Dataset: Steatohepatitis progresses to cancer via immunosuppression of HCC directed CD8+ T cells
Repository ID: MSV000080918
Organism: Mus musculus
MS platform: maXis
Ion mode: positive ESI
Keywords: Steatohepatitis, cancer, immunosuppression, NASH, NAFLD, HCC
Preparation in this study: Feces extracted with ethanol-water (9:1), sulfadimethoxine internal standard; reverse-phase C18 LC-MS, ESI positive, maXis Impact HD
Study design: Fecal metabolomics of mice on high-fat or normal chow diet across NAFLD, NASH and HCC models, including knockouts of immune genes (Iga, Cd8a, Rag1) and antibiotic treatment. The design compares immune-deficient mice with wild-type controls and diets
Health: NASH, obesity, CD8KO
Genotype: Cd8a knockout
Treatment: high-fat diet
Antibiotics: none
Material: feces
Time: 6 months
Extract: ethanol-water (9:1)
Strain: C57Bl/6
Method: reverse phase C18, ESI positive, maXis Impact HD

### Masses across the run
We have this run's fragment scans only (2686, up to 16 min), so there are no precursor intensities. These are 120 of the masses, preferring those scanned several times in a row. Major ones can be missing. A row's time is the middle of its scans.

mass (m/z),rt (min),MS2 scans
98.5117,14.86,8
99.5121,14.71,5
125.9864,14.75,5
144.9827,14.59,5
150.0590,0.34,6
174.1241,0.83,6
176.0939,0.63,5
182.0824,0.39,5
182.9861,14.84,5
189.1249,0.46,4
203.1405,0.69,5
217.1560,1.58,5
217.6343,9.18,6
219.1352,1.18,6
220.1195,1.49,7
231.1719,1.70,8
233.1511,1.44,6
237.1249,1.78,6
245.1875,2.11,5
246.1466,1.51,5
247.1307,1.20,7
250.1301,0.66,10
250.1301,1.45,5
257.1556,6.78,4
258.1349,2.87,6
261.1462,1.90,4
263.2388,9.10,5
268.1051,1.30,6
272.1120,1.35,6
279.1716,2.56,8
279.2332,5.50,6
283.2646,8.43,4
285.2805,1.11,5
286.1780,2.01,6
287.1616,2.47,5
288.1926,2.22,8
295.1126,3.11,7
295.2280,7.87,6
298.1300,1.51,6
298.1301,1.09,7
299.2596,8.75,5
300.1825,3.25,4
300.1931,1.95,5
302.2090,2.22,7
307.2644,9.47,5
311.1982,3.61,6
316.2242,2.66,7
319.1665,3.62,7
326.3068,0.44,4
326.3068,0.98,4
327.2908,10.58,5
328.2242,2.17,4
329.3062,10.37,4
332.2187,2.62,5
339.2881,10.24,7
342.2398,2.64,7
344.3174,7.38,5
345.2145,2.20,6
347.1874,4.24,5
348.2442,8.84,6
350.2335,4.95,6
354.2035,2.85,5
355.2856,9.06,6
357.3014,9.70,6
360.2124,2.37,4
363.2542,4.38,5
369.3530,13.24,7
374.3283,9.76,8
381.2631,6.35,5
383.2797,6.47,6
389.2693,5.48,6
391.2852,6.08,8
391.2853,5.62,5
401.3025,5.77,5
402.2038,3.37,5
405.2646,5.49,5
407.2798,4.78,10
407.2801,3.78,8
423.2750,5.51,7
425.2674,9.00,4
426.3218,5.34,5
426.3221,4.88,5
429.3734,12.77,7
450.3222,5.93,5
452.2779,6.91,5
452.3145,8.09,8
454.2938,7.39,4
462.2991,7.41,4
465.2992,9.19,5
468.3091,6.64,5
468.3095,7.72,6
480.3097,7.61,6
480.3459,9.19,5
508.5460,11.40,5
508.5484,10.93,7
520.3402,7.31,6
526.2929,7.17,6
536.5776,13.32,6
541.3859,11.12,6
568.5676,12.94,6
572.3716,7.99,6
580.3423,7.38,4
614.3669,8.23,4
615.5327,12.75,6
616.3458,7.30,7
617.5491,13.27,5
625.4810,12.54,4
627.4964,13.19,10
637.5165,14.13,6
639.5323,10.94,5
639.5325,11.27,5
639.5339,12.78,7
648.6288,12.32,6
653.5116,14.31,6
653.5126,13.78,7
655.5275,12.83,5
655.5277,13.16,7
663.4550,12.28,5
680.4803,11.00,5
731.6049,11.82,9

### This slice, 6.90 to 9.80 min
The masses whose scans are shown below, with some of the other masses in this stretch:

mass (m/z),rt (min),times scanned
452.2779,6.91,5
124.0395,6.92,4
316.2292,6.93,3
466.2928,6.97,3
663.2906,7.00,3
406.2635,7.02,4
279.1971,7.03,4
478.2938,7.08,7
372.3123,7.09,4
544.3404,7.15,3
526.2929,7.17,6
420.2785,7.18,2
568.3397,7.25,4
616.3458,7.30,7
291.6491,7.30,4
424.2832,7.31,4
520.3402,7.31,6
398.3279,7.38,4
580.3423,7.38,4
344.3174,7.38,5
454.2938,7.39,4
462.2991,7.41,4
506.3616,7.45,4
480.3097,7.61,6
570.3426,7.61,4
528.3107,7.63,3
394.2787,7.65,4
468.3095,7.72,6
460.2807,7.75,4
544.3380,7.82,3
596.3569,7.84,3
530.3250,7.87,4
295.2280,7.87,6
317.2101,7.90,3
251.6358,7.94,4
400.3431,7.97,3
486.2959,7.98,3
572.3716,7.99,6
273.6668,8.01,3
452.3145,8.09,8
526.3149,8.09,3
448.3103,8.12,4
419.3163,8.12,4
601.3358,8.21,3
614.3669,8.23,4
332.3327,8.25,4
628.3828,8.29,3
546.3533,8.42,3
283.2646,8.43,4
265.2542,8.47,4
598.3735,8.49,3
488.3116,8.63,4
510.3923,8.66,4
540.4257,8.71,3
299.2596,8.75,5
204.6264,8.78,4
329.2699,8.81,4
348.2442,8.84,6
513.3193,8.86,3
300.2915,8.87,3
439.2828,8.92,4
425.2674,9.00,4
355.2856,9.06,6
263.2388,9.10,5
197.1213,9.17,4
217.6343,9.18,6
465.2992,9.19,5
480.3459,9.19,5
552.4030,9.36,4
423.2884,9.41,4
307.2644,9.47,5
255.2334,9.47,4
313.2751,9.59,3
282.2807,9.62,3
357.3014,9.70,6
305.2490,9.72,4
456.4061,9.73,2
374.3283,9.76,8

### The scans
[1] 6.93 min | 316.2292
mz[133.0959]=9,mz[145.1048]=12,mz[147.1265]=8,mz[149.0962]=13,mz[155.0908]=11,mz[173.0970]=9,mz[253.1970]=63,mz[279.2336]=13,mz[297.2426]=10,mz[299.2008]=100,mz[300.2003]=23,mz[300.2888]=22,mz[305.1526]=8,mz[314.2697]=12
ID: Ion formula C20H30NO2+; adduct and structure open.
Annotated peaks: 149.0962 C10H13O+; 173.0970 C12H13O+; 253.1970 C19H25+ (CH5NO2 lost); 299.2008 C20H27O2+ (NH3 lost)

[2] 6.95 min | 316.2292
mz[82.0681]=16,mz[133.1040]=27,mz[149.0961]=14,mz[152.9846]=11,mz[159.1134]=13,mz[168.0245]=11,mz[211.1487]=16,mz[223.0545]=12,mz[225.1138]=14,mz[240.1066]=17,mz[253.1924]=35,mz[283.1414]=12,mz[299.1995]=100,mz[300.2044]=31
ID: Ion formula probably C20H30NO2+.

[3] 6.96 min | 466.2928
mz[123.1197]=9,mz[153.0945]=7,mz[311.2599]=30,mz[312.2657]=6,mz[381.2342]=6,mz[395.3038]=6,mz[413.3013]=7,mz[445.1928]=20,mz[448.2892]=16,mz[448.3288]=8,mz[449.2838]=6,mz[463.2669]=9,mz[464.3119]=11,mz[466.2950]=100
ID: Ion formula probably C22H45NO7P+. A better scan would help confirm this.

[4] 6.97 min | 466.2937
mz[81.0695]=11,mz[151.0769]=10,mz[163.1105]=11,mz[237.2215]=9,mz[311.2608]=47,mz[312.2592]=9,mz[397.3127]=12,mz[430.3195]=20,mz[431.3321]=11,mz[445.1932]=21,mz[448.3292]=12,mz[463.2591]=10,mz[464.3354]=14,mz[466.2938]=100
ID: Ion formula probably C22H45NO7P+. A better scan would help confirm this.

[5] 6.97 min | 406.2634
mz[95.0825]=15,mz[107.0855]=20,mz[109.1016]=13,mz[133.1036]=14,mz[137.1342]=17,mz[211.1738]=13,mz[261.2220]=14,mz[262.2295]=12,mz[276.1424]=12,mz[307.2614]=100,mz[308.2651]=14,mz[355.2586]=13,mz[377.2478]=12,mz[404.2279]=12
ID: Ion formula probably C20H40NO5S+.
Annotated peaks: 107.0855 C8H11+; 109.1016 C8H13+; 133.1036 C7H17S+; 261.2220 C18H29O+; 307.2614 C20H35O2+

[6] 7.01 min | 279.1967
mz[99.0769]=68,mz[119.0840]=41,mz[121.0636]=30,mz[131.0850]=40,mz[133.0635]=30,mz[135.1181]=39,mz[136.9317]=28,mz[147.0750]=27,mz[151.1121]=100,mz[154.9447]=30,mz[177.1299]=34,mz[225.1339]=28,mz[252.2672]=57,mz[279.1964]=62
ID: Ion formula probably C17H27O3+. Much of the strong signal is not assigned to this ion.

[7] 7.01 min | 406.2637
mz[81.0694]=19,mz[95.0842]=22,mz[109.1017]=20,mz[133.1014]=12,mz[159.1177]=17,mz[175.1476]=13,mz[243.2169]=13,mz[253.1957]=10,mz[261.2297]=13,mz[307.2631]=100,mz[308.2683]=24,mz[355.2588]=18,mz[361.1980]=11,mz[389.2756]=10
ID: Ion formula probably C20H40NO5S+. A better scan would help confirm this.
Annotated peaks: 81.0694 C6H9+; 109.1017 C8H13+; 133.1014 C10H13+; 159.1177 C12H15+; 175.1476 C13H19+; 253.1957 C19H25+; 307.2631 C20H35O2+

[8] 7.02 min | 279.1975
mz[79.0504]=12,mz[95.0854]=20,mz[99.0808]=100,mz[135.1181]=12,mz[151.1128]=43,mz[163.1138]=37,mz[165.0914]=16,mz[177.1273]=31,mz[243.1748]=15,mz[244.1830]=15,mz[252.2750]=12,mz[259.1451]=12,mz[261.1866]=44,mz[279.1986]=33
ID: Ion formula C17H27O3+; adduct and structure open.
Annotated peaks: 95.0854 C7H11+; 99.0808 C6H11O+; 135.1181 C10H15+; 151.1128 C10H15O+; 165.0914 C10H13O2+; 177.1273 C12H17O+; 243.1748 C17H23O+ (2 H2O lost); 261.1866 C17H25O2+ (H2O lost); 279.1986 C17H27O3+ precursor

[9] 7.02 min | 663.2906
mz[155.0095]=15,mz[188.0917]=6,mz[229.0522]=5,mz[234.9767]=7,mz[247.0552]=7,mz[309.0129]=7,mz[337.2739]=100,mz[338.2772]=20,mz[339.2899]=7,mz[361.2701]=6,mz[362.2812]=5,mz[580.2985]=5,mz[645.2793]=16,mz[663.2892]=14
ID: Ion C34H42F3N2O8+; neutral C34H41F3N2O8, RDBE 14; structure open.
Annotated peaks: 188.0917 C8H14NO4+; 645.2793 C34H40F3N2O7+ (H2O lost); 663.2892 C34H42F3N2O8+ precursor

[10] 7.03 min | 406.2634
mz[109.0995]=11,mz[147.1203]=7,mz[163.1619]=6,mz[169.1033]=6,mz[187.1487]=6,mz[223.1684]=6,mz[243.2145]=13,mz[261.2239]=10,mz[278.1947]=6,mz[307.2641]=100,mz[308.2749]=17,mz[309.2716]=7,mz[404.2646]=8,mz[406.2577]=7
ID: Ion formula probably C20H40NO5S+.
Annotated peaks: 147.1203 C8H19S+; 187.1487 C14H19+; 223.1684 C14H23O2+; 243.2145 C15H31S+; 307.2641 C20H35O2+

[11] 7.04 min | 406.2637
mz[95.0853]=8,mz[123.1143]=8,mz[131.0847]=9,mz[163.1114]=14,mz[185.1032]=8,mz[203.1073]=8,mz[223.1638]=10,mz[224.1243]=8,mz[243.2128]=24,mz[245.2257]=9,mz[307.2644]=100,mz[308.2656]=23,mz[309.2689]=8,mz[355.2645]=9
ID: Ion formula probably C20H40NO5S+. A better scan would help confirm this.
Annotated peaks: 95.0853 C7H11+; 131.0847 C10H11+; 163.1114 C11H15O+; 203.1073 C13H15O2+; 245.2257 C18H29+; 307.2644 C20H35O2+

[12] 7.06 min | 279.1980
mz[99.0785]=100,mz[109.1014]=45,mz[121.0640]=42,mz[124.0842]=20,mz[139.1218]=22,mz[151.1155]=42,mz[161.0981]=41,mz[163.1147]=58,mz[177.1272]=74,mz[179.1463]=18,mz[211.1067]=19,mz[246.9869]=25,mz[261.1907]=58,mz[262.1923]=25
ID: Ion formula C17H27O3+; adduct and structure open. A better scan would help confirm this. Much of the strong signal is not assigned to this ion.

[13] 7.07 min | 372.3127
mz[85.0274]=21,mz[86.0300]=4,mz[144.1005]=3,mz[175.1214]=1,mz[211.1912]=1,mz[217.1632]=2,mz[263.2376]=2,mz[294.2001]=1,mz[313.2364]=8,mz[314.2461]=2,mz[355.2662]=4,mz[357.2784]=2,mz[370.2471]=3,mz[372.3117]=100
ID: Ion formula C21H42NO4+; adduct and structure open. Class: Fatty Acyls.
Annotated peaks: 85.0274 C4H5O2+; 263.2376 C18H31O+; 313.2364 C18H33O4+ (C3H9N lost); 372.3117 C21H42NO4+ precursor

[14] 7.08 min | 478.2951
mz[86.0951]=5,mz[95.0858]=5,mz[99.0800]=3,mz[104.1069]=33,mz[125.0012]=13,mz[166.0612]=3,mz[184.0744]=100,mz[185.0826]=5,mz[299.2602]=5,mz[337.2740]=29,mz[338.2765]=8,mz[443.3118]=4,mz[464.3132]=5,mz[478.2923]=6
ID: Ion formula C23H45NO7P+; adduct and structure open. Class: Glycerophospholipids.
Annotated peaks: 95.0858 C7H11+; 104.1069 C5H14NO+; 125.0012 C2H6O4P+; 184.0744 C5H15NO4P+; 185.0826 C9H13O4+; 299.2602 C18H35O3+; 337.2740 C21H37O3+; 478.2923 C23H45NO7P+ precursor

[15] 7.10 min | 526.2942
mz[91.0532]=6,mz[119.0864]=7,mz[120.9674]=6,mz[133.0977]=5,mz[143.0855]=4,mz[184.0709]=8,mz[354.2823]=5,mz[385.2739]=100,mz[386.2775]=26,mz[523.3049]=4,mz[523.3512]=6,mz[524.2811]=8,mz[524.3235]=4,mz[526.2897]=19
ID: Ion formula C27H45NO7P+; adduct and structure open. Class: Glycerophospholipids.
Annotated peaks: 91.0532 C7H7+; 119.0864 C9H11+; 120.9674 C2H2O4P+; 143.0855 C11H11+; 354.2823 C24H36NO+; 385.2739 C25H37O3+; 526.2897 C27H45NO7P+ precursor

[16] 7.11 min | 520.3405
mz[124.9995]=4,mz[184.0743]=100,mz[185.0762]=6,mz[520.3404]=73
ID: Probably LPC 18:2, C26H50NO7P, as [M+H]+.
Annotated peaks: 184.0743 C5H15NO4P+; 520.3404 C26H51NO7P+ precursor

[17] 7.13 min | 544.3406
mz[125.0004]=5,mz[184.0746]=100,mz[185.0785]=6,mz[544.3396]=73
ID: A weak lead: LPC 20:4, C28H50NO7P, [M+H]+.
Annotated peaks: 125.0004 C2H6O4P+; 544.3396 C28H51NO7P+ precursor

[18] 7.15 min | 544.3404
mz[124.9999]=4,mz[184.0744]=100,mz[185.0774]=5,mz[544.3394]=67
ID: A weak lead: LPC 20:4, C28H50NO7P, [M+H]+.
Annotated peaks: 184.0744 C5H15NO4P+; 544.3394 C28H51NO7P+ precursor

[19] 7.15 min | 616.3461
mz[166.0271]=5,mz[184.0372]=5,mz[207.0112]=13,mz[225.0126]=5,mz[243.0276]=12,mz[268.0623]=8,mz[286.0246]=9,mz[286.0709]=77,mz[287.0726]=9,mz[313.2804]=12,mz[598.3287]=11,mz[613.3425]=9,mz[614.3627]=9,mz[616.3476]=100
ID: Ion C27H55NO12P+, likely [M+H]+ of C27H54NO12P; structure open. Class: Glycerophospholipids. A better scan would help confirm this.
Annotated peaks: 166.0271 C4H9NO4P+; 184.0372 C4H11NO5P+; 268.0623 C15H10NO4+; 616.3476 C27H55NO12P+ precursor
Structure candidates for C27H54NO12P [M+H]+, most likely first: CCCCCCCCCCCCCCCC(=O)OCC(O)COP(=O)(O)OCCNCC1(O)OCC(O)C(O)C1O 0.28; CCCCCCCCCCCCCCCC(=O)OC(CO)COP(=O)(O)OCCNCC1(O)OCC(O)C(O)C1O 0.09; other 0.63

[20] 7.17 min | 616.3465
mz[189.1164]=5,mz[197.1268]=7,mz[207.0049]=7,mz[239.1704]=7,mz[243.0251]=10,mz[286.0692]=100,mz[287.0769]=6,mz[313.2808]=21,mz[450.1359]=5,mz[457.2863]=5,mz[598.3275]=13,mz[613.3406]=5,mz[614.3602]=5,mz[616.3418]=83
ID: Ion C27H55NO12P+, likely [M+H]+ of C27H54NO12P; structure open. A better scan would help confirm this.
Annotated peaks: 207.0049 C6H8O6P+; 286.0692 C8H17NO8P+; 287.0769 C12H15O8+; 616.3418 C27H55NO12P+ precursor

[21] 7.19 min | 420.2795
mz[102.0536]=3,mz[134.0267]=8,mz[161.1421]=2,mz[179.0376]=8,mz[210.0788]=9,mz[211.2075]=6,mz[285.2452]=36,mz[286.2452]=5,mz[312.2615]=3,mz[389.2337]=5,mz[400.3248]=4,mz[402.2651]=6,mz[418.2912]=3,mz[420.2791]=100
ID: Ion C21H42NO5S+, likely [M+H]+ of C21H41NO5S; structure open. A better scan would help confirm this.
Annotated peaks: 134.0267 C4H8NO2S+; 179.0376 C6H11O4S+; 210.0788 C7H16NO4S+; 211.2075 C14H27O+; 389.2337 C20H37O5S+ (CH5N lost); 402.2651 C21H40NO4S+ (H2O lost); 420.2791 C21H42NO5S+ precursor
Structure candidates for C21H41NO5S [M+H]+, most likely first: CCCCCCCCCCCCCC(=O)OCC(O)CSCC(NC)C(=O)O (in silico) 0.11; other 0.89

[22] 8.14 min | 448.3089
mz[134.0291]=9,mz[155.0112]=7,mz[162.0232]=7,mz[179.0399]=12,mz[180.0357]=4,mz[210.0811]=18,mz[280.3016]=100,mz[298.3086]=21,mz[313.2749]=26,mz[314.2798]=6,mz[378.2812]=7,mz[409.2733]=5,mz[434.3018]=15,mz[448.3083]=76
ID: Ion C23H46NO5S+, likely [M+H]+ of C23H45NO5S; structure open. Class: Carboxylic acids and derivatives. A better scan would help confirm this.
Annotated peaks: 162.0232 C5H8NO3S+; 210.0811 C7H16NO4S+; 280.3016 C19H38N+; 298.3086 C19H40NO+; 313.2749 C19H37O3+; 448.3083 C23H46NO5S+ precursor

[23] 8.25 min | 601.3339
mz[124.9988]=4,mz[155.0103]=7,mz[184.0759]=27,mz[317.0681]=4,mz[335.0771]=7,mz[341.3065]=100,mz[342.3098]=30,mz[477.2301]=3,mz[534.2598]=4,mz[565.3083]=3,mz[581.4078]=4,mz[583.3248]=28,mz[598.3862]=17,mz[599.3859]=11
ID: Probably LPI 18:0, C27H53O12P, as [M+H]+.
Annotated peaks: 155.0103 C3H8O5P+; 335.0771 C9H20O11P+; 341.3065 C21H41O3+; 583.3248 C27H52O11P+ (H2O lost)

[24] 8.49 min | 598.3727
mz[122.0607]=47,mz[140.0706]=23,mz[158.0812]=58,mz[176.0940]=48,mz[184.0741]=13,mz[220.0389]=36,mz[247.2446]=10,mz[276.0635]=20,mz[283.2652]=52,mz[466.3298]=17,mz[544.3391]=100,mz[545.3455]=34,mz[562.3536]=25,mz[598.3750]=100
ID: Mass differences fit 2 H2O to 562.3536, 3 H2O to 544.3391, C5H8O4 to 466.3298.

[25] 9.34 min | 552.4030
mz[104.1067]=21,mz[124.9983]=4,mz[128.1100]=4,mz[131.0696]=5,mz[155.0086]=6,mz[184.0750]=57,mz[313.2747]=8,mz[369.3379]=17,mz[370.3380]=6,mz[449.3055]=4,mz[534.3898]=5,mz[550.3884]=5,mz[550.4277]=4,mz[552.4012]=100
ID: lysophosphatidylcholine; LPC 20:0; C28H58NO7P; [M+H]+. The spectrum gives chain length, not branching or attachment site.
Annotated peaks: 104.1067 C5H14NO+; 131.0696 C6H11O3+; 313.2747 C19H37O3+; 369.3379 C23H45O3+; 449.3055 C23H46O6P+; 534.3898 C28H57NO6P+ (H2O lost); 552.4012 C28H59NO7P+ precursor

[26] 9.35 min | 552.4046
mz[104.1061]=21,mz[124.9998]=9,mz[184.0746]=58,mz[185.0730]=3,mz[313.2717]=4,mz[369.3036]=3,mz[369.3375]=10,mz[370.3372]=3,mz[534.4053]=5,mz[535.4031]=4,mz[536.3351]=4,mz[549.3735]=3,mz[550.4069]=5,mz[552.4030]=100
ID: Level 3: LPC 20:0 | C28H58NO7P | [M+H]+.
Annotated peaks: 104.1061 C5H14NO+; 124.9998 C2H6O4P+; 369.3375 C23H45O3+; 552.4030 C28H59NO7P+ precursor

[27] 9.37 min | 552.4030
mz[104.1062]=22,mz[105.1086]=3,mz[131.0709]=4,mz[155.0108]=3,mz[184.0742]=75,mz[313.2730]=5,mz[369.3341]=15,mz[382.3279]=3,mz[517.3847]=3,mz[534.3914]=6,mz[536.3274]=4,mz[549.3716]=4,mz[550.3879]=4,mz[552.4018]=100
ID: Fragments are those of a lysophosphatidylcholine. Mass fits LPC 20:0, C28H58NO7P, as [M+H]+. Branching and the place of the chain on the backbone are not determined.
Annotated peaks: 104.1062 C5H14NO+; 131.0709 C6H11O3+; 155.0108 C3H8O5P+; 184.0742 C5H15NO4P+; 313.2730 C19H37O3+; 369.3341 C23H45O3+; 534.3914 C28H57NO6P+ (H2O lost); 552.4018 C28H59NO7P+ precursor

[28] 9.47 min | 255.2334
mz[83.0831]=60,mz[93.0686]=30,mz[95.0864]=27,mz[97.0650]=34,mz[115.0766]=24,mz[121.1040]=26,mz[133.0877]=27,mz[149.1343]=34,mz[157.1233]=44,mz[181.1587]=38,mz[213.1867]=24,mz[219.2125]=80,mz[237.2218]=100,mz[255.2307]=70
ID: Ion formula C16H31O2+; adduct and structure open.
Annotated peaks: 95.0864 C7H11+; 97.0650 C6H9O+; 115.0766 C6H11O2+; 157.1233 C9H17O2+ (C7H14 lost); 181.1587 C12H21O+ (C4H10O lost); 213.1867 C13H25O2+ (C3H6 lost); 219.2125 C16H27+ (2 H2O lost); 237.2218 C16H29O+ (H2O lost); 255.2307 C16H31O2+ precursor

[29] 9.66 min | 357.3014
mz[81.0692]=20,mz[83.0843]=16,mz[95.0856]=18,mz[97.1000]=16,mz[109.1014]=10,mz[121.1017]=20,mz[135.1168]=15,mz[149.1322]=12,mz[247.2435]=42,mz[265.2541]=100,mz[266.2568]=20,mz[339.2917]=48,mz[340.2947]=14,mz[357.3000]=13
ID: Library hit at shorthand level: MG 18:1 | C21H40O4 | [M+H]+. Belongs to monoacylglycerol.
Annotated peaks: 81.0692 C6H9+; 95.0856 C7H11+; 109.1014 C8H13+; 121.1017 C9H13+; 135.1168 C10H15+; 149.1322 C11H17+; 247.2435 C18H31+; 265.2541 C18H33O+ (C3H8O3 lost); 339.2917 C21H39O3+ (H2O lost); 357.3000 C21H41O4+ precursor

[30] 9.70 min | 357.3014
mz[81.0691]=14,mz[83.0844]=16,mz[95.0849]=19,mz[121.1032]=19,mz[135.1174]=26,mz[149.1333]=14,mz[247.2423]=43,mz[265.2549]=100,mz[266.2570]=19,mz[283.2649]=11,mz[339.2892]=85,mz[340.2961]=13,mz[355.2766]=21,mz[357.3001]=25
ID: Lipid MG 18:1 (C21H40O4, [M+H]+), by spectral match. Double-bond position and branching are not determined. Compound class: monoacylglycerol.
Annotated peaks: 81.0691 C6H9+; 83.0844 C6H11+; 95.0849 C7H11+; 135.1174 C10H15+; 149.1333 C11H17+; 247.2423 C18H31+; 265.2549 C18H33O+ (C3H8O3 lost); 283.2649 C18H35O2+ (C3H6O2 lost); 339.2892 C21H39O3+ (H2O lost); 357.3001 C21H41O4+ precursor

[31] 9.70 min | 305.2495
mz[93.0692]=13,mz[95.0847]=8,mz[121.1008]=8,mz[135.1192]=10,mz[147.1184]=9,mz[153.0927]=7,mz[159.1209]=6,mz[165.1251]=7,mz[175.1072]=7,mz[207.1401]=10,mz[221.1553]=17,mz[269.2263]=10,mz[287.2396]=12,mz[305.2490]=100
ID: Ion formula C20H33O2+; adduct and structure open.
Annotated peaks: 93.0692 C7H9+; 95.0847 C7H11+; 121.1008 C9H13+; 147.1184 C11H15+; 153.0927 C9H13O2+; 207.1401 C13H19O2+ (C7H14 lost); 221.1553 C14H21O2+ (C6H12 lost); 269.2263 C20H29+ (2 H2O lost); 287.2396 C20H31O+ (H2O lost); 305.2490 C20H33O2+ precursor

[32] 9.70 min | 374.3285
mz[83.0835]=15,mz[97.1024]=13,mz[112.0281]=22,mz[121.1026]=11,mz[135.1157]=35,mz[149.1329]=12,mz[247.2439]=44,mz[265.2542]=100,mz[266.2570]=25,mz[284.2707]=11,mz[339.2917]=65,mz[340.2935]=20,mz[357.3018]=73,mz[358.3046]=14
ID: Appears at about the same time as scan 29, and together they fit one molecule, C21H40O4, as [M+H]+ there and [M+NH4]+ here. Lipid MG 18:1 (C21H40O4, [M+NH4]+); chains and positions are not fixed.
Annotated peaks: 97.1024 C7H13+; 121.1026 C9H13+; 149.1329 C11H17+; 247.2439 C18H31+; 265.2542 C18H33O+; 339.2917 C21H39O3+ (H2O + NH3 lost); 357.3018 C21H41O4+ (NH3 lost)

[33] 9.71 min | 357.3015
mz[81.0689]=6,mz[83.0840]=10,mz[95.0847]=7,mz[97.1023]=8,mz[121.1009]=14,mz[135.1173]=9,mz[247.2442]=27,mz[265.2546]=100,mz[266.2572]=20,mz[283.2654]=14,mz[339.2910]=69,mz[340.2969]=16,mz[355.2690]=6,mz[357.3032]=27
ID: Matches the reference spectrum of MG 18:1: C21H40O4, ion [M+H]+. (monoacylglycerol).
Annotated peaks: 81.0689 C6H9+; 95.0847 C7H11+; 97.1023 C7H13+; 121.1009 C9H13+; 135.1173 C10H15+; 247.2442 C18H31+; 265.2546 C18H33O+ (C3H8O3 lost); 283.2654 C18H35O2+ (C3H6O2 lost); 339.2910 C21H39O3+ (H2O lost); 357.3032 C21H41O4+ precursor

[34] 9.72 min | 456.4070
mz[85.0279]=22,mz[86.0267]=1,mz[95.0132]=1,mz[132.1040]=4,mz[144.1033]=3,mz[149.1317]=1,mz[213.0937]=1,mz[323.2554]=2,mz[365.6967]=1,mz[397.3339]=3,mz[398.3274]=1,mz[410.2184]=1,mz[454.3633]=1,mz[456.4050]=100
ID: Level 3: CAR 20:0 | C27H53NO4 | [M+H]+. Branching and the place of the chain on the backbone are not determined.
Annotated peaks: 85.0279 C4H5O2+; 144.1033 C7H14NO2+; 149.1317 C11H17+; 397.3339 C24H45O4+ (C3H9N lost); 398.3274 C23H44NO4+ (C4H10 lost); 456.4050 C27H54NO4+ precursor

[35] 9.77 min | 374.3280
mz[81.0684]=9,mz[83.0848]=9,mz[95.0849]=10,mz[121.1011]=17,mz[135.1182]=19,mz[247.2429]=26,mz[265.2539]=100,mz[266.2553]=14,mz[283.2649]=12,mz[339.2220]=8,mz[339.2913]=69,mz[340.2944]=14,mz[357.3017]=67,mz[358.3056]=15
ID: Elutes with scan 29, and together they fit one molecule, C21H40O4, as [M+H]+ there and [M+NH4]+ here. Lipid MG 18:1 (C21H40O4, [M+NH4]+); chains and positions are not fixed.
Annotated peaks: 83.0848 C6H11+; 95.0849 C7H11+; 121.1011 C9H13+; 135.1182 C10H15+; 247.2429 C18H31+; 265.2539 C18H33O+; 283.2649 C18H35O2+ (C3H9NO2 lost); 339.2913 C21H39O3+ (H2O + NH3 lost); 357.3017 C21H41O4+ (NH3 lost)

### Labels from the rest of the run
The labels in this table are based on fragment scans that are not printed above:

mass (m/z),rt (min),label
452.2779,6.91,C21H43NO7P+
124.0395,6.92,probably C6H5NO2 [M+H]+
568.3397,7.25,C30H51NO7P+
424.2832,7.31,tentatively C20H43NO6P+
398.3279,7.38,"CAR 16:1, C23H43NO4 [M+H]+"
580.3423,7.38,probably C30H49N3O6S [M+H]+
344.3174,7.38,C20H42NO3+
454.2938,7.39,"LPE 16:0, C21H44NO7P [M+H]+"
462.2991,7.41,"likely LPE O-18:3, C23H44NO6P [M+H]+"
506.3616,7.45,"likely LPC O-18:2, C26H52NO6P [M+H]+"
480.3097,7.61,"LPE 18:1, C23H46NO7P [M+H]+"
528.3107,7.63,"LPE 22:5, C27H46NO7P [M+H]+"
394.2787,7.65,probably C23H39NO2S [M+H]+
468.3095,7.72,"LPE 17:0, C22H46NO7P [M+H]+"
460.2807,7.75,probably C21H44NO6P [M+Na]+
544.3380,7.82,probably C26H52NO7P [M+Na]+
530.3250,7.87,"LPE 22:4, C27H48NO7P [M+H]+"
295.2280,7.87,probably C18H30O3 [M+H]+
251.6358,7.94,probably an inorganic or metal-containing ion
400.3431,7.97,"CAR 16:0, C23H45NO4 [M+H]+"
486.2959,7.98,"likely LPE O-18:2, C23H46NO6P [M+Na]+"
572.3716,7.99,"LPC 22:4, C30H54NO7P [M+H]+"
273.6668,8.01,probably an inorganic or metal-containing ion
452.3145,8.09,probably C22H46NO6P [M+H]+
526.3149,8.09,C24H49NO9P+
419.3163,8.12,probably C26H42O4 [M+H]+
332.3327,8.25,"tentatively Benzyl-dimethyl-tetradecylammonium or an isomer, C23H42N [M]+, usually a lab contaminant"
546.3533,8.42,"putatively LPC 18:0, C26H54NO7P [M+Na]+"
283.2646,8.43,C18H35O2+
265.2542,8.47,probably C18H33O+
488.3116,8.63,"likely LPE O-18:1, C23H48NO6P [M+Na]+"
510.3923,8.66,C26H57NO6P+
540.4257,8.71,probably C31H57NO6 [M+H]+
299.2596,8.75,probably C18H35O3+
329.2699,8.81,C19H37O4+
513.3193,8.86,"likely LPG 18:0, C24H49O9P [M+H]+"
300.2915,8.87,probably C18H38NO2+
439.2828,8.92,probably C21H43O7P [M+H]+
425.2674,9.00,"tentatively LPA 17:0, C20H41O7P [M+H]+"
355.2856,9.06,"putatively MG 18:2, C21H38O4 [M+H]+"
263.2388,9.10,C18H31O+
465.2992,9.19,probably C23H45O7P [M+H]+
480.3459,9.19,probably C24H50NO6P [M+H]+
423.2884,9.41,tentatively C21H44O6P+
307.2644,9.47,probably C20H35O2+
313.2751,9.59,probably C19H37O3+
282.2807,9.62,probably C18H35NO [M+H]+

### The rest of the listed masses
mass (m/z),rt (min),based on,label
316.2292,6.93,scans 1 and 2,C20H30NO2+
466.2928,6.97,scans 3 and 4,tentatively C22H45NO7P+
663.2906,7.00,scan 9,C34H42F3N2O8+
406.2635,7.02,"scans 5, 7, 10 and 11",tentatively C20H40NO5S+
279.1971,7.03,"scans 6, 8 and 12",tentatively C17H27O3+ (the spectrum may be mixed)
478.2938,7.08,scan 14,C23H45NO7P+
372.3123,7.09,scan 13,C21H42NO4+
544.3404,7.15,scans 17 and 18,"tentatively LPC 20:4, C28H50NO7P [M+H]+"
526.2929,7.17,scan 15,C27H45NO7P+
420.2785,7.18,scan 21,probably C21H41NO5S [M+H]+
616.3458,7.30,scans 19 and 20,probably C27H54NO12P [M+H]+
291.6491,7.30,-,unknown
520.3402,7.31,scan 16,"likely LPC 18:2, C26H50NO7P [M+H]+"
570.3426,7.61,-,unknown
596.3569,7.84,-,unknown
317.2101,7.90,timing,probably [M+Na]+ of the molecule that gives 295.2280 (C18H30O3)
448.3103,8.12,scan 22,probably C23H45NO5S [M+H]+
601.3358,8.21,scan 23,"likely LPI 18:0, C27H53O12P [M+H]+"
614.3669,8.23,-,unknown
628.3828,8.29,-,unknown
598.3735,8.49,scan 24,unknown
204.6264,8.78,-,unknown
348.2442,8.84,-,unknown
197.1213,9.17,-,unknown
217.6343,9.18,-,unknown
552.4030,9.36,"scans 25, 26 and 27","LPC 20:0, C28H58NO7P [M+H]+"
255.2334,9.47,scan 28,C16H31O2+
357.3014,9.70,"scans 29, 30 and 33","putatively MG 18:1, C21H40O4 [M+H]+"
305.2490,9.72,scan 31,C20H33O2+
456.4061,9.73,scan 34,"CAR 20:0, C27H53NO4 [M+H]+"
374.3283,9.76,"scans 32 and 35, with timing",probably [M+NH4]+ of the molecule that gives 357.3014 (putatively MG 18:1)

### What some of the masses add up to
- At 7.87 min, 2 masses probably come from one molecule, C18H30O3: 295.2280 [M+H]+ and 317.2101 [M+Na]+.
- At 9.70 min, 2 masses probably come from one molecule, putatively MG 18:1 (C21H40O4): 357.3014 [M+H]+ and 374.3283 [M+NH4]+.